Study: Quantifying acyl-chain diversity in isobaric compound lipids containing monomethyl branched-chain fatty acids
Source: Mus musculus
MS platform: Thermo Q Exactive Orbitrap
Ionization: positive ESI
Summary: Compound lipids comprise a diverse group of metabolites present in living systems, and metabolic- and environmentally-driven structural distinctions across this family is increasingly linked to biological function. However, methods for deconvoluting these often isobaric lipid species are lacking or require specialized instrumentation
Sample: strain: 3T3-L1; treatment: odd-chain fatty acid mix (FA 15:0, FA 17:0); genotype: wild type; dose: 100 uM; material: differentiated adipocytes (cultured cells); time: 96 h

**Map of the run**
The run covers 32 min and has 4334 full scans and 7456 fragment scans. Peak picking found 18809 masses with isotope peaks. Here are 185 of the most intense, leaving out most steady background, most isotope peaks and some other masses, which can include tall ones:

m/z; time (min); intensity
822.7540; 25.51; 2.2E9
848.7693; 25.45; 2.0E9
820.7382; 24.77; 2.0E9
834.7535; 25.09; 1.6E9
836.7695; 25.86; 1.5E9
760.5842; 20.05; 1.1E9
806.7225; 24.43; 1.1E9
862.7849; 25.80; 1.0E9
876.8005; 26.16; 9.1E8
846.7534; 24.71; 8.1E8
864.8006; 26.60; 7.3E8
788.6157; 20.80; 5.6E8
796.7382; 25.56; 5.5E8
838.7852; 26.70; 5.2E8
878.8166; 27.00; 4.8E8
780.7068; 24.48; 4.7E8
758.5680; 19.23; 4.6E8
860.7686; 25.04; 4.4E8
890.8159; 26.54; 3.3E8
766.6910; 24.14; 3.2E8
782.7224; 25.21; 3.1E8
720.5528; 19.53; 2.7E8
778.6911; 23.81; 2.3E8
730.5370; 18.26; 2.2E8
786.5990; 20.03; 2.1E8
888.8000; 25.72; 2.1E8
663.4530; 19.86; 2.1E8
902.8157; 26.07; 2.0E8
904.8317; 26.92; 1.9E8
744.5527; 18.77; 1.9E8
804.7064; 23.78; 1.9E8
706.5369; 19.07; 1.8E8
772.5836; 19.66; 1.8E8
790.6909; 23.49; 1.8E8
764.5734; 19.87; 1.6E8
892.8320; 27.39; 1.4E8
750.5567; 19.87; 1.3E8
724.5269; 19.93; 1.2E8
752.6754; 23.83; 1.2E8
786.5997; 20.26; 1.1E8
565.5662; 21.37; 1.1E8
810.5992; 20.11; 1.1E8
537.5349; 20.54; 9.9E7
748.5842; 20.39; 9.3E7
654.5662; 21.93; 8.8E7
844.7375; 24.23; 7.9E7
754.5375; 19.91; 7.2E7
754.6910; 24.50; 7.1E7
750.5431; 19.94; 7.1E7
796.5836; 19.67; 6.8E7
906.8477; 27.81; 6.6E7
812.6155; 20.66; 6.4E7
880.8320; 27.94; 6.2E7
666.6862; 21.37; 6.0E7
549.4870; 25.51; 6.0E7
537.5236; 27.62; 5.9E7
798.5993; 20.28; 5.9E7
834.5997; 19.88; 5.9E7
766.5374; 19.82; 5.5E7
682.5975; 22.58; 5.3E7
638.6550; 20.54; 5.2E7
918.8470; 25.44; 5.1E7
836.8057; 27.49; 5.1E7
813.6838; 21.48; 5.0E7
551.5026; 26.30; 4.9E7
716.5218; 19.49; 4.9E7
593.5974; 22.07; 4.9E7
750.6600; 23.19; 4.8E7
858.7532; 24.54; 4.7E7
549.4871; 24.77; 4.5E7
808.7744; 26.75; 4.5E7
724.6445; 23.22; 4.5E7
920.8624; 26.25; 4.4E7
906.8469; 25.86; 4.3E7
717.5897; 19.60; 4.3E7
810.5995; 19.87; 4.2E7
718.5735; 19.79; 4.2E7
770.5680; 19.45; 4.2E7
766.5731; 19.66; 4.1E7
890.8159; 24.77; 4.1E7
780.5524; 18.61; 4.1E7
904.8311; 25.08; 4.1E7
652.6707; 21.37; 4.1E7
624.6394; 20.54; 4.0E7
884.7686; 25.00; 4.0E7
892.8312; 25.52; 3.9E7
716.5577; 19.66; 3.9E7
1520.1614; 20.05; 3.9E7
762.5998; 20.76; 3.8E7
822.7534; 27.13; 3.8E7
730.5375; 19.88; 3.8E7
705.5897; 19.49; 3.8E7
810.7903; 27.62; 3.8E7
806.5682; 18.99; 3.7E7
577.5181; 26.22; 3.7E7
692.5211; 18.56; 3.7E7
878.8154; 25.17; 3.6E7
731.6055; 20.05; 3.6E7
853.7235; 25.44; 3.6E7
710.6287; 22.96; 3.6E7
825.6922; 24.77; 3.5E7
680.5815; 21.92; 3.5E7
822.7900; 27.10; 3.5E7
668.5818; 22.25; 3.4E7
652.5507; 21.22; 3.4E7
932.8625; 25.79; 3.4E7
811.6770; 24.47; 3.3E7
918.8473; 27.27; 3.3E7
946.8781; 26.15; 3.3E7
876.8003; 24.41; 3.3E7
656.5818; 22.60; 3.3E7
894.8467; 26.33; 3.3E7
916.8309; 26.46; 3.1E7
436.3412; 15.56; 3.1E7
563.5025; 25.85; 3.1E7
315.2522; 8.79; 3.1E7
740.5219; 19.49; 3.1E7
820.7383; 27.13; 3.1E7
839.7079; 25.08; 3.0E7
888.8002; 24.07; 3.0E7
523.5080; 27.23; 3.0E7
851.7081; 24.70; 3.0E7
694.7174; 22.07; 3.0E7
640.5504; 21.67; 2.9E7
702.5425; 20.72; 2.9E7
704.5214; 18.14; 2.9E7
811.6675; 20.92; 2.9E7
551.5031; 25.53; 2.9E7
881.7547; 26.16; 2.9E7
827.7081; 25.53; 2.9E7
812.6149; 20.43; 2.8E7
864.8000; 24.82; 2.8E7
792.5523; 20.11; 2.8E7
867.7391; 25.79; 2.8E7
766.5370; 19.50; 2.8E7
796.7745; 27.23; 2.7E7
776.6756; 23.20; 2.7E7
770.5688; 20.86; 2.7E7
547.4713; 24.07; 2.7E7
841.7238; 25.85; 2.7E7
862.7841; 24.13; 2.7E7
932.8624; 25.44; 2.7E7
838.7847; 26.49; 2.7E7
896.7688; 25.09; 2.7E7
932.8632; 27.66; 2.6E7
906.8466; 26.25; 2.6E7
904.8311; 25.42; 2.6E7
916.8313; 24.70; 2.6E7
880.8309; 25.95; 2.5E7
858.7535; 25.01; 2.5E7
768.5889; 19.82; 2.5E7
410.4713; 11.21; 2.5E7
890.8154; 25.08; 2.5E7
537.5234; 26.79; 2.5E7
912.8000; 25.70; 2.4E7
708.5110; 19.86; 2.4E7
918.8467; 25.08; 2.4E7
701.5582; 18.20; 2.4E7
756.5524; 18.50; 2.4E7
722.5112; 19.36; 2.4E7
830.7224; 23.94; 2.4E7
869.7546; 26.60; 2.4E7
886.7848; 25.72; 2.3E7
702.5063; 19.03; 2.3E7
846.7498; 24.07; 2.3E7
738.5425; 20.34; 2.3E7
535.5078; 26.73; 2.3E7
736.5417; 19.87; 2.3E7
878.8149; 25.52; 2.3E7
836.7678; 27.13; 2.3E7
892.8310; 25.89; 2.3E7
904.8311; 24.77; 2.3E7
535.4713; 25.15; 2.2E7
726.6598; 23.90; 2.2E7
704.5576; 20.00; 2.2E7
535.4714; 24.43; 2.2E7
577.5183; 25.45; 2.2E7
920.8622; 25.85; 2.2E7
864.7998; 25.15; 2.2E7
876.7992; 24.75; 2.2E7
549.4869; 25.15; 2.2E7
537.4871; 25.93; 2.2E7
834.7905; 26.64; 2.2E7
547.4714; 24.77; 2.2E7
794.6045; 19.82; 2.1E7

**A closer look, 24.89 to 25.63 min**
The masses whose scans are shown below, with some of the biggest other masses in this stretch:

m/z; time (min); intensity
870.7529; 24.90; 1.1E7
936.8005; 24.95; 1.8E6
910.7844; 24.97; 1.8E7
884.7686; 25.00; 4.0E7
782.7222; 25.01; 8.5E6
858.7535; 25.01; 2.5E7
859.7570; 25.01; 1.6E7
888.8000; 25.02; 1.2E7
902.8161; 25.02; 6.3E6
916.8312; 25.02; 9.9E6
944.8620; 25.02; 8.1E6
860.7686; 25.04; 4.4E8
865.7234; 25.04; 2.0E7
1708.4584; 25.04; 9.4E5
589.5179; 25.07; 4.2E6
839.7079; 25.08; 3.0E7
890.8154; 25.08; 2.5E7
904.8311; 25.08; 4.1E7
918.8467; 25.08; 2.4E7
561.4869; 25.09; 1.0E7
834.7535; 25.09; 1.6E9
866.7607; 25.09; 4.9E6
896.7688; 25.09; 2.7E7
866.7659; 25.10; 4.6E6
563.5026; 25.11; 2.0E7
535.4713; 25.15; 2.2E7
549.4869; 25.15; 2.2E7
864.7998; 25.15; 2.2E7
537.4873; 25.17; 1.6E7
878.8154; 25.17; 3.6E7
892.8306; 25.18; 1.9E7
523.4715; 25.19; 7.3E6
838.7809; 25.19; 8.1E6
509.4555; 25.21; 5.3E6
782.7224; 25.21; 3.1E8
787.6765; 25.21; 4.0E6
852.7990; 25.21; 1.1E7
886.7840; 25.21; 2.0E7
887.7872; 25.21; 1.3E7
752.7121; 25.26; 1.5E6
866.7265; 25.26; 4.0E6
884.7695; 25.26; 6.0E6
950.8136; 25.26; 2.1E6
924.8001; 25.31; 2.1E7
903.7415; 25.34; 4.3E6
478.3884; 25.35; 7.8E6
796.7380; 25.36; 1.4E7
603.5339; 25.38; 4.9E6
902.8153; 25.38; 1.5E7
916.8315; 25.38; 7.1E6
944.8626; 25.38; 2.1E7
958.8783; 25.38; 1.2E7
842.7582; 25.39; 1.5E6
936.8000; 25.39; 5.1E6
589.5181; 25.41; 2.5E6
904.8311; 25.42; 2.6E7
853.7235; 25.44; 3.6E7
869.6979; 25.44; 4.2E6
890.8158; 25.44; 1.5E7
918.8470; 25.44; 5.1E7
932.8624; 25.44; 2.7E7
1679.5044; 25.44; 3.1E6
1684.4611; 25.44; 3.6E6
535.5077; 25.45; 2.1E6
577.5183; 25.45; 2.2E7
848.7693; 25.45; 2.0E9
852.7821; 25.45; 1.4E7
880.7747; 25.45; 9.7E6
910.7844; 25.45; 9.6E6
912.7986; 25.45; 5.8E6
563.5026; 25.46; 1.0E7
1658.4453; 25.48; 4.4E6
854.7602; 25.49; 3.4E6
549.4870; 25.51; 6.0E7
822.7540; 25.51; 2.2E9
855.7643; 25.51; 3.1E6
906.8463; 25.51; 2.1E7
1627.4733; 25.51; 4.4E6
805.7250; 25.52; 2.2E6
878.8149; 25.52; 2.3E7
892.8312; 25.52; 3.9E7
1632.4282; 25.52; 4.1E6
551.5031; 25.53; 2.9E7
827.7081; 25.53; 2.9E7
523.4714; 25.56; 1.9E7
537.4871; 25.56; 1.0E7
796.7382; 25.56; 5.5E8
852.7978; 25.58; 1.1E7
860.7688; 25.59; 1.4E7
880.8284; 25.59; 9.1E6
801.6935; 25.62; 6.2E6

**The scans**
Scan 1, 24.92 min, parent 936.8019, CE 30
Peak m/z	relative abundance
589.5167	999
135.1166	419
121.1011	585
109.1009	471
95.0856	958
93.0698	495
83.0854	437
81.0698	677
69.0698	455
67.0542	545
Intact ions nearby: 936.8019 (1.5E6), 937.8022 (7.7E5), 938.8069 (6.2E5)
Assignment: triacylglycerol; TG 57:7; C60H102O6; [M+NH4]+.
Assigned peaks: 67.0542 C5H7+; 69.0698 C5H9+; 81.0698 C6H9+; 83.0854 C6H11+; 93.0698 C7H9+; 95.0856 C7H11+; 109.1009 C8H13+; 121.1011 C9H13+; 135.1166 C10H15+; 589.5167 C38H69O4+

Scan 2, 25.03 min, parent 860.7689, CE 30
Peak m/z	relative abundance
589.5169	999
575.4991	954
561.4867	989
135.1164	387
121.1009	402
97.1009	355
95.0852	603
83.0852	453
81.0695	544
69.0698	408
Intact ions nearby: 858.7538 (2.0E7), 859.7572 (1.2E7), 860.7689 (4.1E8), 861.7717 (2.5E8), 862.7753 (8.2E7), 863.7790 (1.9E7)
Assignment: Lipid: TG 51:3 (C54H98O6, [M+NH4]+). Sum composition; the individual chains are not resolved.
Assigned peaks: 69.0698 C5H9+; 81.0695 C6H9+; 83.0852 C6H11+; 95.0852 C7H11+; 97.1009 C7H13+; 121.1009 C9H13+; 135.1164 C10H15+; 561.4867 C36H65O4+; 589.5169 C38H69O4+

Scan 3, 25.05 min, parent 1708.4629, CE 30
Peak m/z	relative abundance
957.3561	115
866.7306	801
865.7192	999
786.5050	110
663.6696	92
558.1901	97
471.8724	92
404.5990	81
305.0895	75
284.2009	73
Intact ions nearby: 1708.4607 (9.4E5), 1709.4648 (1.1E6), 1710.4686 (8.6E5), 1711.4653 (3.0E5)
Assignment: Elutes with scan 2, and the two masses fit one molecule, C54H98O6, as [M+NH4]+ there and [2M+Na]+ here. The ion is then C108H196NaO12+.

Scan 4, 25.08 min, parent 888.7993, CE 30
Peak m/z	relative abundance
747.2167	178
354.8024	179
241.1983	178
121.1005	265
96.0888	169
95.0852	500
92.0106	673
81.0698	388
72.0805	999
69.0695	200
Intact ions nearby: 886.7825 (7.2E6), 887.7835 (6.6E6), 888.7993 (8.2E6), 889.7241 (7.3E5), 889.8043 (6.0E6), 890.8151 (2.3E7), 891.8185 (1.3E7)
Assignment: Ion formula C56H106NO6+; adduct and structure open. (p = 0.98).
Assigned peaks: 69.0695 C5H9+; 81.0698 C6H9+; 95.0852 C7H11+; 121.1005 C9H13+

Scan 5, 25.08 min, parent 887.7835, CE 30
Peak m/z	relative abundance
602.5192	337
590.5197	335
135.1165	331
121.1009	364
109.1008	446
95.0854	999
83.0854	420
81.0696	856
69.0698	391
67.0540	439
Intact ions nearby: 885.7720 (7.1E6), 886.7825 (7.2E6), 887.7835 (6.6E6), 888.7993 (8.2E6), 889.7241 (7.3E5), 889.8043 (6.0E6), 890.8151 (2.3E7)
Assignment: Best ion formula, uncertain: C55H103N2O6+. This ion alone may not settle the call. (p = 0.75).
Assigned peaks: 67.0540 C5H7+; 69.0698 C5H9+; 81.0696 C6H9+; 83.0854 C6H11+; 95.0854 C7H11+; 109.1008 C8H13+; 121.1009 C9H13+; 135.1165 C10H15+

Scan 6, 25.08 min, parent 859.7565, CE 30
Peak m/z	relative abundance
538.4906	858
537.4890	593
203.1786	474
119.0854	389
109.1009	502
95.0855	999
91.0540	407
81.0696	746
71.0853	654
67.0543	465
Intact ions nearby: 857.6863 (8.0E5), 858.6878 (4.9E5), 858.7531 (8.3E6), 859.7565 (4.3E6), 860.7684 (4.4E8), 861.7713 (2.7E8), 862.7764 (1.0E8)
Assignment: Ion formula C54H100NO6+; adduct and structure open. The selected precursor is its M+1 isotope peak. (p = 0.94)

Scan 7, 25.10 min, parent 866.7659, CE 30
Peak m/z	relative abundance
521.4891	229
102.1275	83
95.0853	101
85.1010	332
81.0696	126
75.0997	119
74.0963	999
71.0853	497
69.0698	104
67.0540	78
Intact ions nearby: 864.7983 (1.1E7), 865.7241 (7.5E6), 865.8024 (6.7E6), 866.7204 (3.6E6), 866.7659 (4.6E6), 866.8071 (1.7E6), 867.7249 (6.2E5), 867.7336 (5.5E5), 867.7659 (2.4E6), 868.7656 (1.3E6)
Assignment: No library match. No formula scored well. Low-mass fragments fit 102.1275 C6H16N+, 95.0853 C7H11+, 85.1010 C6H13+, 81.0696 C6H9+, 74.0963 C4H12N+, 71.0853 C5H11+, 69.0698 C5H9+, 67.0540 C5H7+. The spectrum may be mixed.

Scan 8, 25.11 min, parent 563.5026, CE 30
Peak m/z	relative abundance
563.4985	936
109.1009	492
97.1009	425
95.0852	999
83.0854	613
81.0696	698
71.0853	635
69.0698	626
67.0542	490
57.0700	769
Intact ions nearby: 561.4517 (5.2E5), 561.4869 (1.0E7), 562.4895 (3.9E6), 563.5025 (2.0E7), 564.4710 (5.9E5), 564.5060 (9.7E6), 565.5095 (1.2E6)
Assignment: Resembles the [M+H-H2O]+ spectrum of DG 34:1 (m/z 577.5190); the precursor differs by -CH2. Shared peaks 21, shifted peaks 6. Ion formula C36H67O4+.
Assigned peaks: 57.0700 C4H9+; 67.0542 C5H7+; 69.0698 C5H9+; 71.0853 C5H11+; 81.0696 C6H9+; 83.0854 C6H11+; 95.0852 C7H11+; 97.1009 C7H13+; 109.1009 C8H13+; 563.4985 C36H67O4+ (precursor)

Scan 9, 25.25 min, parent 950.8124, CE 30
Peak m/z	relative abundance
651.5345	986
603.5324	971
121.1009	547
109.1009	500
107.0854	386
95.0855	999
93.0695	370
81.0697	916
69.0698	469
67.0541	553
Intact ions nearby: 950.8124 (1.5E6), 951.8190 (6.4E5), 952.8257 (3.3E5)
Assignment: Lipid: TG 58:7 (C61H104O6, [M+NH4]+).
Assigned peaks: 67.0541 C5H7+; 69.0698 C5H9+; 81.0697 C6H9+; 93.0695 C7H9+; 95.0855 C7H11+; 107.0854 C8H11+; 109.1009 C8H13+; 121.1009 C9H13+; 603.5324 C39H71O4+; 651.5345 C43H71O4+

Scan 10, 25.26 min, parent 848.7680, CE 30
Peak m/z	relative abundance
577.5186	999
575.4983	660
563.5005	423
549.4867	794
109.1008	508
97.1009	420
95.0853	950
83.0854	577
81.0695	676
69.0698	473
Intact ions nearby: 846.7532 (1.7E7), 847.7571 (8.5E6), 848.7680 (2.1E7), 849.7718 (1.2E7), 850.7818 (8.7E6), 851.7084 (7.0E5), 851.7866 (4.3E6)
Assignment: Level 3: TG 50:2 | C53H98O6 | [M+NH4]+.
Assigned peaks: 69.0698 C5H9+; 81.0695 C6H9+; 83.0854 C6H11+; 95.0853 C7H11+; 97.1009 C7H13+; 109.1008 C8H13+; 549.4867 C35H65O4+; 563.5005 C36H67O4+; 577.5186 C37H69O4+

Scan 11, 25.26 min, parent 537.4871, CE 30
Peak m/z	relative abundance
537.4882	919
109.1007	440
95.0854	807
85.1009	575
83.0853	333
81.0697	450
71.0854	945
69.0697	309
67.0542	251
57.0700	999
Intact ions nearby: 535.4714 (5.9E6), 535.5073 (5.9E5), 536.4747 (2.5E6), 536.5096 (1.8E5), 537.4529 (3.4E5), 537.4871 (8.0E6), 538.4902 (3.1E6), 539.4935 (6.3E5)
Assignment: Ion formula C34H65O4+; adduct and structure open. (p = 1.00).
Assigned peaks: 57.0700 C4H9+; 67.0542 C5H7+; 69.0697 C5H9+; 71.0854 C5H11+; 81.0697 C6H9+; 83.0853 C6H11+; 85.1009 C6H13+; 95.0854 C7H11+; 109.1007 C8H13+; 537.4882 C34H65O4+ (precursor)

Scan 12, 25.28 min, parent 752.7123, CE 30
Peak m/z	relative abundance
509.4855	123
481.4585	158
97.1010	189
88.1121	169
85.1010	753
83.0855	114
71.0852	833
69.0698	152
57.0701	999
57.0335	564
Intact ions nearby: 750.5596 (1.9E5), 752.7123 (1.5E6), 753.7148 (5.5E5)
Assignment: Ion formula C47H94NO5+; adduct and structure open. (p = 0.93).
Assigned peaks: 57.0335 C3H5O+; 57.0701 C4H9+; 69.0698 C5H9+; 71.0852 C5H11+; 83.0855 C6H11+; 85.1010 C6H13+; 97.1010 C7H13+

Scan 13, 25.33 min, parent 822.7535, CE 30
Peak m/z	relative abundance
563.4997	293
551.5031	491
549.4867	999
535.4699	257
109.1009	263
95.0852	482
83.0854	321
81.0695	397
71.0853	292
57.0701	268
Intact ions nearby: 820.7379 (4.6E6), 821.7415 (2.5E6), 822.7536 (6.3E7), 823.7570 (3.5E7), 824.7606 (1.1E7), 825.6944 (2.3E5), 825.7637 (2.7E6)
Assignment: [M+NH4]+ of TG 48:1, C51H96O6 (rule-based lipid annotation).
Assigned peaks: 57.0701 C4H9+; 71.0853 C5H11+; 81.0695 C6H9+; 83.0854 C6H11+; 95.0852 C7H11+; 109.1009 C8H13+; 535.4699 C34H63O4+; 549.4867 C35H65O4+; 551.5031 C35H67O4+

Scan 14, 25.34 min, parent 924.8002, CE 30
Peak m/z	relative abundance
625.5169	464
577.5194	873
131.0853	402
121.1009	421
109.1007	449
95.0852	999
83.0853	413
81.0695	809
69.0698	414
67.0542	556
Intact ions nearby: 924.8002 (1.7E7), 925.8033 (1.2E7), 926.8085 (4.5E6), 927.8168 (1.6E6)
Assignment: Ion formula C59H106NO6+; adduct and structure open. (p = 1.00). Likely class: Glycerolipids.
Assigned peaks: 67.0542 C5H7+; 69.0698 C5H9+; 81.0695 C6H9+; 83.0853 C6H11+; 95.0852 C7H11+; 109.1007 C8H13+; 121.1009 C9H13+; 131.0853 C10H11+; 625.5169 C41H69O4+

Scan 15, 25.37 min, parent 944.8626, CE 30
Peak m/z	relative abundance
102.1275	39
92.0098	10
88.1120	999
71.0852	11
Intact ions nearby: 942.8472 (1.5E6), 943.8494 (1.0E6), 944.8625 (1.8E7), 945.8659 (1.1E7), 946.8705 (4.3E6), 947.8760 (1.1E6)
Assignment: Best ion formula, uncertain: C60H114NO6+. (p = 0.84)

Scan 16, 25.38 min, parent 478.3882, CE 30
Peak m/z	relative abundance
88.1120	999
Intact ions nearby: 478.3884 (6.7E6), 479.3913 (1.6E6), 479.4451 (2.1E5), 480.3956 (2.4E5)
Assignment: Best ion formula, uncertain: C29H52NO4+. (p = 0.89). Likely class: Steroids and steroid derivatives. A better scan would help confirm this.
Assigned peaks: 88.1120 C5H14N+

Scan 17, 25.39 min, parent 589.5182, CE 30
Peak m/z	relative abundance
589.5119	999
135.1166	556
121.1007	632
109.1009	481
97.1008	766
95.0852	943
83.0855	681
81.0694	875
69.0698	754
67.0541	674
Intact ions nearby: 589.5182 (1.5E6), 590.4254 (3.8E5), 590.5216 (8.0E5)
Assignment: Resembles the [M+H-H2O]+ spectrum of DG 34:1 (m/z 577.5190); the precursor differs by +C. (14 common, 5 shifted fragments) Ion formula C38H69O4+. The link is tentative.
Assigned peaks: 67.0541 C5H7+; 69.0698 C5H9+; 81.0694 C6H9+; 83.0855 C6H11+; 95.0852 C7H11+; 97.1008 C7H13+; 109.1009 C8H13+; 121.1007 C9H13+; 135.1166 C10H15+; 589.5119 C38H69O4+ (precursor)

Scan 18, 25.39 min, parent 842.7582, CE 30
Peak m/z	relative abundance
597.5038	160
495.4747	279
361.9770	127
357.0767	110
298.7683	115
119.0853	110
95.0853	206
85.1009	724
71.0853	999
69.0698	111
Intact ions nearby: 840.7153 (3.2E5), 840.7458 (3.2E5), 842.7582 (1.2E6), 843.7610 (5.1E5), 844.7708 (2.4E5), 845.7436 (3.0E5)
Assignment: Best ion formula, uncertain: C54H100NO5+. This ion alone may not settle the call. (p = 0.70).
Assigned peaks: 69.0698 C5H9+; 71.0853 C5H11+; 85.1009 C6H13+; 95.0853 C7H11+; 119.0853 C9H11+; 495.4747 C32H63O3+

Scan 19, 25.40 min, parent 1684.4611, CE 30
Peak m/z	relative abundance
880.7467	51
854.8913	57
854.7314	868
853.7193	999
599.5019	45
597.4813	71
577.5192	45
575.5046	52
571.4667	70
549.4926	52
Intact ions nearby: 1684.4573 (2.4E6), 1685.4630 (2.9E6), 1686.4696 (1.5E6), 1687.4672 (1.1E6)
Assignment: Appears at about the same time as scan 10, and together they fit one molecule, C53H98O6, as [M+NH4]+ there and [2M+Na]+ here. The ion is then C106H196NaO12+.

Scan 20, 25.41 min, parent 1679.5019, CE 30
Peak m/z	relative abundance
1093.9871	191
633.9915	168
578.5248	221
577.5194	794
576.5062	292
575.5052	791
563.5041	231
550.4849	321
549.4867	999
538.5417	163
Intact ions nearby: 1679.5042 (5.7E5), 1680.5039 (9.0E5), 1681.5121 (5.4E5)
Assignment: Elutes with scan 10, and the two masses fit one molecule, C53H98O6, as [M+NH4]+ there and [2M+NH4]+ here. So this ion is probably C106H200NO12+.

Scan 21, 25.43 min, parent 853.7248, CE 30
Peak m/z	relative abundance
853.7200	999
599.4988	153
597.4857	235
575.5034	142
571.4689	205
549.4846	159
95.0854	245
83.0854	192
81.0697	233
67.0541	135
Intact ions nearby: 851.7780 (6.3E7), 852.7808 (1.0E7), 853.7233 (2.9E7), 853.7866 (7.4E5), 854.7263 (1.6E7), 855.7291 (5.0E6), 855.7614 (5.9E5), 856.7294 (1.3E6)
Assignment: Appears at about the same time as scan 10, and together they fit one molecule, C53H98O6, as [M+NH4]+ there and [M+Na]+ here. The ion is then C53H98NaO6+.
Assigned peaks: 67.0541 C5H7+; 81.0697 C6H9+; 83.0854 C6H11+; 95.0854 C7H11+; 575.5034 C37H67O4+; 597.4857 C37H66NaO4+; 599.4988 C37H68NaO4+; 853.7200 C53H98NaO6+ (precursor)

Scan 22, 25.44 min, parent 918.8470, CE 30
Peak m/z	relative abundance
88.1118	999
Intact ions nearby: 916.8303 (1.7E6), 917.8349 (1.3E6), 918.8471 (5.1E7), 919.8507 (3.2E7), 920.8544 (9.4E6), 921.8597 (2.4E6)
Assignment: Best ion formula, uncertain: C58H112NO6+. A better scan would help confirm this. (p = 0.87)

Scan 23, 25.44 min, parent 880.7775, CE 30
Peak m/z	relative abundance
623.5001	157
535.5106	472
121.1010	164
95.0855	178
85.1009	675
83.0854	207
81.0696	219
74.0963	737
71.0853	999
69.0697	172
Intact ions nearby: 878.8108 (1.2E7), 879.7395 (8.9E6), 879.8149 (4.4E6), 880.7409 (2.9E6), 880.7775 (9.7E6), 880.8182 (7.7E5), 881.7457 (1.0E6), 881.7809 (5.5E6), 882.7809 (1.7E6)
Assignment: Best ion formula, uncertain: C57H102NO5+. (p = 0.56).
Assigned peaks: 69.0697 C5H9+; 71.0853 C5H11+; 81.0696 C6H9+; 83.0854 C6H11+; 85.1009 C6H13+; 95.0855 C7H11+; 121.1010 C9H13+; 535.5106 C38H65N+•; 623.5001 C41H67O4+

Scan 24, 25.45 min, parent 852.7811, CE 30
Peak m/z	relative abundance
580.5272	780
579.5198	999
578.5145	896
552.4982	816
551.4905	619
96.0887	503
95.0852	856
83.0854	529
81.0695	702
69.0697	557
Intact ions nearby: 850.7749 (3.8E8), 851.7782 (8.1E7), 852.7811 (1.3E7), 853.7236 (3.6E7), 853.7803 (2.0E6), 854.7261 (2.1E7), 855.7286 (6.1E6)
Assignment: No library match. No formula scored well. Low-mass fragments fit 95.0852 C7H11+, 83.0854 C6H11+, 81.0695 C6H9+, 69.0697 C5H9+.

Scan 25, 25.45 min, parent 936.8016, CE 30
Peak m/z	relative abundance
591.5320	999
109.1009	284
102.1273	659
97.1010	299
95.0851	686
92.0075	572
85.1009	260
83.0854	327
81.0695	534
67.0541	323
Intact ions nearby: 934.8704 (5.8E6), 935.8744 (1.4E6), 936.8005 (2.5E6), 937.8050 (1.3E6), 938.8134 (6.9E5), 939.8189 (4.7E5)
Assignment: Ion formula C60H106NO6+; adduct and structure open. (p = 0.99).
Assigned peaks: 67.0541 C5H7+; 81.0695 C6H9+; 83.0854 C6H11+; 85.1009 C6H13+; 95.0851 C7H11+; 97.1010 C7H13+; 109.1009 C8H13+; 591.5320 C38H71O4+

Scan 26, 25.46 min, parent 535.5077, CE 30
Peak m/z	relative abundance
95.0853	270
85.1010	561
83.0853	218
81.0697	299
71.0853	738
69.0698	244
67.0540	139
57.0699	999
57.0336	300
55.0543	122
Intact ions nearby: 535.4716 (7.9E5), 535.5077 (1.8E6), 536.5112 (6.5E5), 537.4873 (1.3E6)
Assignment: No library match. Candidate ion formulas, none certain: C35H67O3+ 0.89. Under C35H67O3+: fragments: 95.0853 C7H11+, 85.1010 C6H13+, 83.0853 C6H11+, 81.0697 C6H9+, 71.0853 C5H11+, 69.0698 C5H9+, 67.0540 C5H7+, 57.0699 C4H9+, 57.0336 C3H5O+, 55.0543 C4H7+.

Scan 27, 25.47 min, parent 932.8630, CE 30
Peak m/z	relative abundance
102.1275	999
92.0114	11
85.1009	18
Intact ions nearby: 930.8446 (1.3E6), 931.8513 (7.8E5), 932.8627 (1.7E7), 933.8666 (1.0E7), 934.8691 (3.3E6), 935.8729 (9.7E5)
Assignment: Best ion formula, uncertain: C59H114NO6+. (p = 0.81) Likely class: Glycerolipids.

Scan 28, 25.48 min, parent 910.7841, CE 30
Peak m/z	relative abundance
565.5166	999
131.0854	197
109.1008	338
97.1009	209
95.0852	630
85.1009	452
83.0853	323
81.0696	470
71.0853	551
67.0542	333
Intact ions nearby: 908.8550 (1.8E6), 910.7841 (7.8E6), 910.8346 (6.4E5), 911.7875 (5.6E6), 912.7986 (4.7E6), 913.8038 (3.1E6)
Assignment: Ion formula C58H104NO6+; adduct and structure open. (p = 1.00). Likely class: Glycerolipids.
Assigned peaks: 67.0542 C5H7+; 71.0853 C5H11+; 81.0696 C6H9+; 83.0853 C6H11+; 85.1009 C6H13+; 95.0852 C7H11+; 97.1009 C7H13+; 109.1008 C8H13+; 131.0854 C10H11+; 565.5166 C36H69O4+

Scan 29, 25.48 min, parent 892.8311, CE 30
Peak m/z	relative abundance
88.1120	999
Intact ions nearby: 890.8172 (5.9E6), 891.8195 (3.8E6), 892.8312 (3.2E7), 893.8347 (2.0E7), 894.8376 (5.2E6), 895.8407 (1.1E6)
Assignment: Best ion formula, uncertain: C56H110NO6+. A better scan would help confirm this. (p = 0.82)

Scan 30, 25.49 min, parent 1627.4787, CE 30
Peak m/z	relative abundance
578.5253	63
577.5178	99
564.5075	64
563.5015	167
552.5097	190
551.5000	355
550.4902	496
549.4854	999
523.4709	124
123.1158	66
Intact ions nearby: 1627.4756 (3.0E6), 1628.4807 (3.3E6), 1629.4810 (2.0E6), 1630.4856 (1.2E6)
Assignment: Elutes with scan 13, and the two masses fit one molecule, C51H96O6, as [M+NH4]+ there and [2M+NH4]+ here. That would make the ion C102H196NO12+.

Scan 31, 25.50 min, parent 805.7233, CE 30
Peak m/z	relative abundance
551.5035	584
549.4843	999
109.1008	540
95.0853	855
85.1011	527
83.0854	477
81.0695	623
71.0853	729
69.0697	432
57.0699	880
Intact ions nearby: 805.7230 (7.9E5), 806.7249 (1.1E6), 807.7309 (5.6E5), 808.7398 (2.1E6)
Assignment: Comes out with scan 13, and the two masses fit one molecule, C51H96O6, as [M+NH4]+ there and [M+H]+ here. Going by this scan only: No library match. No formula scored well. Low-mass fragments fit 109.1008 C8H13+, 95.0853 C7H11+, 85.1011 C6H13+, 83.0854 C6H11+, 81.0695 C6H9+, 71.0853 C5H11+, 69.0697 C5H9+, 57.0699 C4H9+.

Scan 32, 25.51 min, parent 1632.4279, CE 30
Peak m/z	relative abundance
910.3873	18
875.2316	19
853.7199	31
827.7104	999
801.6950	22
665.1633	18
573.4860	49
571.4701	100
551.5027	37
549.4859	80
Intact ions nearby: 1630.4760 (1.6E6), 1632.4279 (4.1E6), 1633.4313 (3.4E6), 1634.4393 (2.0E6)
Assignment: Appears at about the same time as scan 13, and the two masses fit one molecule, C51H96O6, as [M+NH4]+ there and [2M+Na]+ here. So this ion is probably C102H192NaO12+.

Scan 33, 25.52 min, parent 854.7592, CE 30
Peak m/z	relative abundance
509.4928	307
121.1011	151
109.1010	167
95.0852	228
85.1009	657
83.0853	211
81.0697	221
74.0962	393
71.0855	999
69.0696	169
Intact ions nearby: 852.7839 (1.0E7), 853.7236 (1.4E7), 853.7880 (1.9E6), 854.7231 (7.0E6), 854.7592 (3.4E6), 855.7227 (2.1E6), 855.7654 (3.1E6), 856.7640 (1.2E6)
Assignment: Ion formula C55H100NO5+; adduct and structure open. (p = 0.91).
Assigned peaks: 69.0696 C5H9+; 71.0855 C5H11+; 81.0697 C6H9+; 83.0853 C6H11+; 85.1009 C6H13+; 95.0852 C7H11+; 109.1010 C8H13+; 121.1011 C9H13+; 509.4928 C33H65O3+

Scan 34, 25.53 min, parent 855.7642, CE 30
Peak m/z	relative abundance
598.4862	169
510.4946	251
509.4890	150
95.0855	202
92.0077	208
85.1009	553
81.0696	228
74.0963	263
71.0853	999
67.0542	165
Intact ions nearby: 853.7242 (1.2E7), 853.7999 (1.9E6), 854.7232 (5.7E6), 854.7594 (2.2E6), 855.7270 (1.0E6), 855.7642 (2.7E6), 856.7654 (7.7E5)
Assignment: Best ion formula, uncertain: C55H100NO5+. The selected precursor is its M+1 isotope peak. (p = 0.85)

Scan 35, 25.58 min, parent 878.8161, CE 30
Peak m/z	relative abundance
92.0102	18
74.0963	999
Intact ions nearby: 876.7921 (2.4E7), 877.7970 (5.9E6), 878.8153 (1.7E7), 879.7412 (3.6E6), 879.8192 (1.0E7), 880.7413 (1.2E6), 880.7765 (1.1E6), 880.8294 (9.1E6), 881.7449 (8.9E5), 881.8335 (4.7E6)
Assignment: Best ion formula, uncertain: C55H108NO6+. (p = 0.84)

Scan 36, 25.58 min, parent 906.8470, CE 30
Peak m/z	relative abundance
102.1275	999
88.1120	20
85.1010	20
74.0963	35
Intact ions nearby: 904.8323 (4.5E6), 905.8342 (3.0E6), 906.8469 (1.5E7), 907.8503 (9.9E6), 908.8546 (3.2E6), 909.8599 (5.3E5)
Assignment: Best ion formula, uncertain: C57H112NO6+. (p = 0.84)

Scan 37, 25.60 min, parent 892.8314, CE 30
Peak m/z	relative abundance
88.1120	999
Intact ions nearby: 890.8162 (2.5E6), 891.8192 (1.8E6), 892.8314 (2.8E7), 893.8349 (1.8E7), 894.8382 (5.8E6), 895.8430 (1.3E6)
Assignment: Best ion formula, uncertain: C56H110NO6+. A better scan would help confirm this. (p = 0.82)

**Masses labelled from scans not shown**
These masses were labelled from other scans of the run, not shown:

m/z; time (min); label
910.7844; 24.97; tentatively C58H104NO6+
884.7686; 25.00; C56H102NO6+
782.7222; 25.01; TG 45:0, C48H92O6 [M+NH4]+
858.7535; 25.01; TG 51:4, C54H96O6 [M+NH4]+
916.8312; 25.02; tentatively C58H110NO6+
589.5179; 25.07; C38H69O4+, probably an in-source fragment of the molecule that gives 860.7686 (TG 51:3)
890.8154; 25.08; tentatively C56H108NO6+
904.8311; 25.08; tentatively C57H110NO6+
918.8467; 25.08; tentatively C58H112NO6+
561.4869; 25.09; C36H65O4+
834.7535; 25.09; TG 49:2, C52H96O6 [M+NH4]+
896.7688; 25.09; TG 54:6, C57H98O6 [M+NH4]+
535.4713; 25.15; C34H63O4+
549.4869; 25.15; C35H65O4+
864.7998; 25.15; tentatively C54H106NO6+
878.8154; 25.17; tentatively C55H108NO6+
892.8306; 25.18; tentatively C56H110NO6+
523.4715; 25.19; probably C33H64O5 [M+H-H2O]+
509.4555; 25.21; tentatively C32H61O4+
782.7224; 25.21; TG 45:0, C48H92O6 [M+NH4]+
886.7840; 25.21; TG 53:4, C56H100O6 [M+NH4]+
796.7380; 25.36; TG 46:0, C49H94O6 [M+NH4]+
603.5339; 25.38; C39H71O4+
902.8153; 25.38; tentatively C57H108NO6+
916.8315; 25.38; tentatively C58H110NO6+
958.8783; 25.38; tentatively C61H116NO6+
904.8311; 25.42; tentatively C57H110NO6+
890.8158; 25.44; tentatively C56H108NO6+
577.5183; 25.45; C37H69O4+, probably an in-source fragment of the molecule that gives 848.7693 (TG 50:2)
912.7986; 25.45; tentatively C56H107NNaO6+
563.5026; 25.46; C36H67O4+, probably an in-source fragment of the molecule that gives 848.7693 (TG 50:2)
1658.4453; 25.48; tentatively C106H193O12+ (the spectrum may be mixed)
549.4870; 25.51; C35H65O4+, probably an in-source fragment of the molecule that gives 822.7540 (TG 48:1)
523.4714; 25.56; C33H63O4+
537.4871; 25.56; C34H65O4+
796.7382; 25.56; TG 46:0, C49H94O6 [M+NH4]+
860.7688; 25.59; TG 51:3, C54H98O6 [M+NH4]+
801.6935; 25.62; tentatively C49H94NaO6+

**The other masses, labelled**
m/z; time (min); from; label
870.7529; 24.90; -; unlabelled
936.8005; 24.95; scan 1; TG 57:7, C60H102O6 [M+NH4]+
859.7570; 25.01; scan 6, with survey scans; probably an isotope peak of 858.7535
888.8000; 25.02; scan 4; C56H106NO6+
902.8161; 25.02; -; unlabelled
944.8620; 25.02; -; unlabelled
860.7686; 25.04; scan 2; TG 51:3, C54H98O6 [M+NH4]+
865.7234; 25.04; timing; probably [M+Na]+ of the molecule that gives 860.7686 (TG 51:3)
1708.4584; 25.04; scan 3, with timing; probably [2M+Na]+ of the molecule that gives 860.7686 (TG 51:3)
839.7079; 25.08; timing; probably [M+Na]+ of the molecule that gives 834.7535 (TG 49:2)
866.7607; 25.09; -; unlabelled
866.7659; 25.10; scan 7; unlabelled
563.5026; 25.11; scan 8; C36H67O4+
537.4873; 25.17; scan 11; C34H65O4+
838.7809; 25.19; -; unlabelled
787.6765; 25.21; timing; probably [M+Na]+ of the molecule that gives 782.7224 (TG 45:0)
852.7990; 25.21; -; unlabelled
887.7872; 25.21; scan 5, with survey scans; probably an isotope peak of 886.7840, and not the ion that its scan alone suggests
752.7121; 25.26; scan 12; C47H94NO5+
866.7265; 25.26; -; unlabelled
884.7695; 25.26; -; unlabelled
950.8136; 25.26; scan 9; TG 58:7, C61H104O6 [M+NH4]+
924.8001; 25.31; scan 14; C59H106NO6+
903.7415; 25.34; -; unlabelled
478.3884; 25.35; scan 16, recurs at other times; tentatively C29H52NO4+ (perhaps background, or a peak's tail)
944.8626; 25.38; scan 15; tentatively C60H114NO6+
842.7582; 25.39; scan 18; tentatively C54H100NO5+
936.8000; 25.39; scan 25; C60H106NO6+
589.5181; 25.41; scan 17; C38H69O4+
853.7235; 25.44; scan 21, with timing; probably [M+Na]+ of the molecule that gives 848.7693 (TG 50:2)
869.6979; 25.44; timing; probably [M+K]+ of the molecule that gives 848.7693 (TG 50:2)
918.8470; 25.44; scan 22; tentatively C58H112NO6+
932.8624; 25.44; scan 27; tentatively C59H114NO6+
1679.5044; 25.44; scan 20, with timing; probably [2M+NH4]+ of the molecule that gives 848.7693 (TG 50:2)
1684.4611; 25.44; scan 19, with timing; probably [2M+Na]+ of the molecule that gives 848.7693 (TG 50:2)
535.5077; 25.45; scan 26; unlabelled
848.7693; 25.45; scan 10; TG 50:2, C53H98O6 [M+NH4]+
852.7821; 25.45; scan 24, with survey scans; probably an isotope peak of 848.7693
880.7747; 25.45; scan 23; tentatively C57H102NO5+
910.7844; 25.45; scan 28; C58H104NO6+
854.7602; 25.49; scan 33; C55H100NO5+
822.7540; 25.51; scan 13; TG 48:1, C51H96O6 [M+NH4]+
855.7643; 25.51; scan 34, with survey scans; probably an isotope peak of 854.7602
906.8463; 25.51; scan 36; tentatively C57H112NO6+
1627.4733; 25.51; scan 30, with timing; probably [2M+NH4]+ of the molecule that gives 822.7540 (TG 48:1)
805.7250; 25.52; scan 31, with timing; probably [M+H]+ of the molecule that gives 822.7540 (TG 48:1)
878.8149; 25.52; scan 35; tentatively C55H108NO6+
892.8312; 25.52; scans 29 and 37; tentatively C56H110NO6+
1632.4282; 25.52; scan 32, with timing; probably [2M+Na]+ of the molecule that gives 822.7540 (TG 48:1)
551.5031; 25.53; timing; probably an in-source fragment of the molecule that gives 822.7540 (TG 48:1)
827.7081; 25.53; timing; probably [M+Na]+ of the molecule that gives 822.7540 (TG 48:1)
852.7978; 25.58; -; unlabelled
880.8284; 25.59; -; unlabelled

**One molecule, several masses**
- At 25.04 min, 4 masses probably come from one molecule, TG 51:3 (C54H98O6): 860.7686 [M+NH4]+, 865.7234 [M+Na]+, 1708.4584 [2M+Na]+ and 589.5179 fragment.
- At 25.09 min, 2 masses probably come from one molecule, TG 49:2 (C52H96O6): 834.7535 [M+NH4]+ and 839.7079 [M+Na]+.
- At 25.21 min, 2 masses probably come from one molecule, TG 45:0 (C48H92O6): 782.7224 [M+NH4]+ and 787.6765 [M+Na]+.
- At 25.45 min, 7 masses probably come from one molecule, TG 50:2 (C53H98O6): 848.7693 [M+NH4]+, 853.7235 [M+Na]+, 869.6979 [M+K]+, 1684.4611 [2M+Na]+, 1679.5044 [2M+NH4]+, 563.5026 fragment and 577.5183 fragment.
- At 25.51 min, 7 masses probably come from one molecule, TG 48:1 (C51H96O6): 822.7540 [M+NH4]+, 805.7250 [M+H]+, 827.7081 [M+Na]+, 1632.4282 [2M+Na]+, 1627.4733 [2M+NH4]+, 549.4870 fragment and 551.5031 fragment.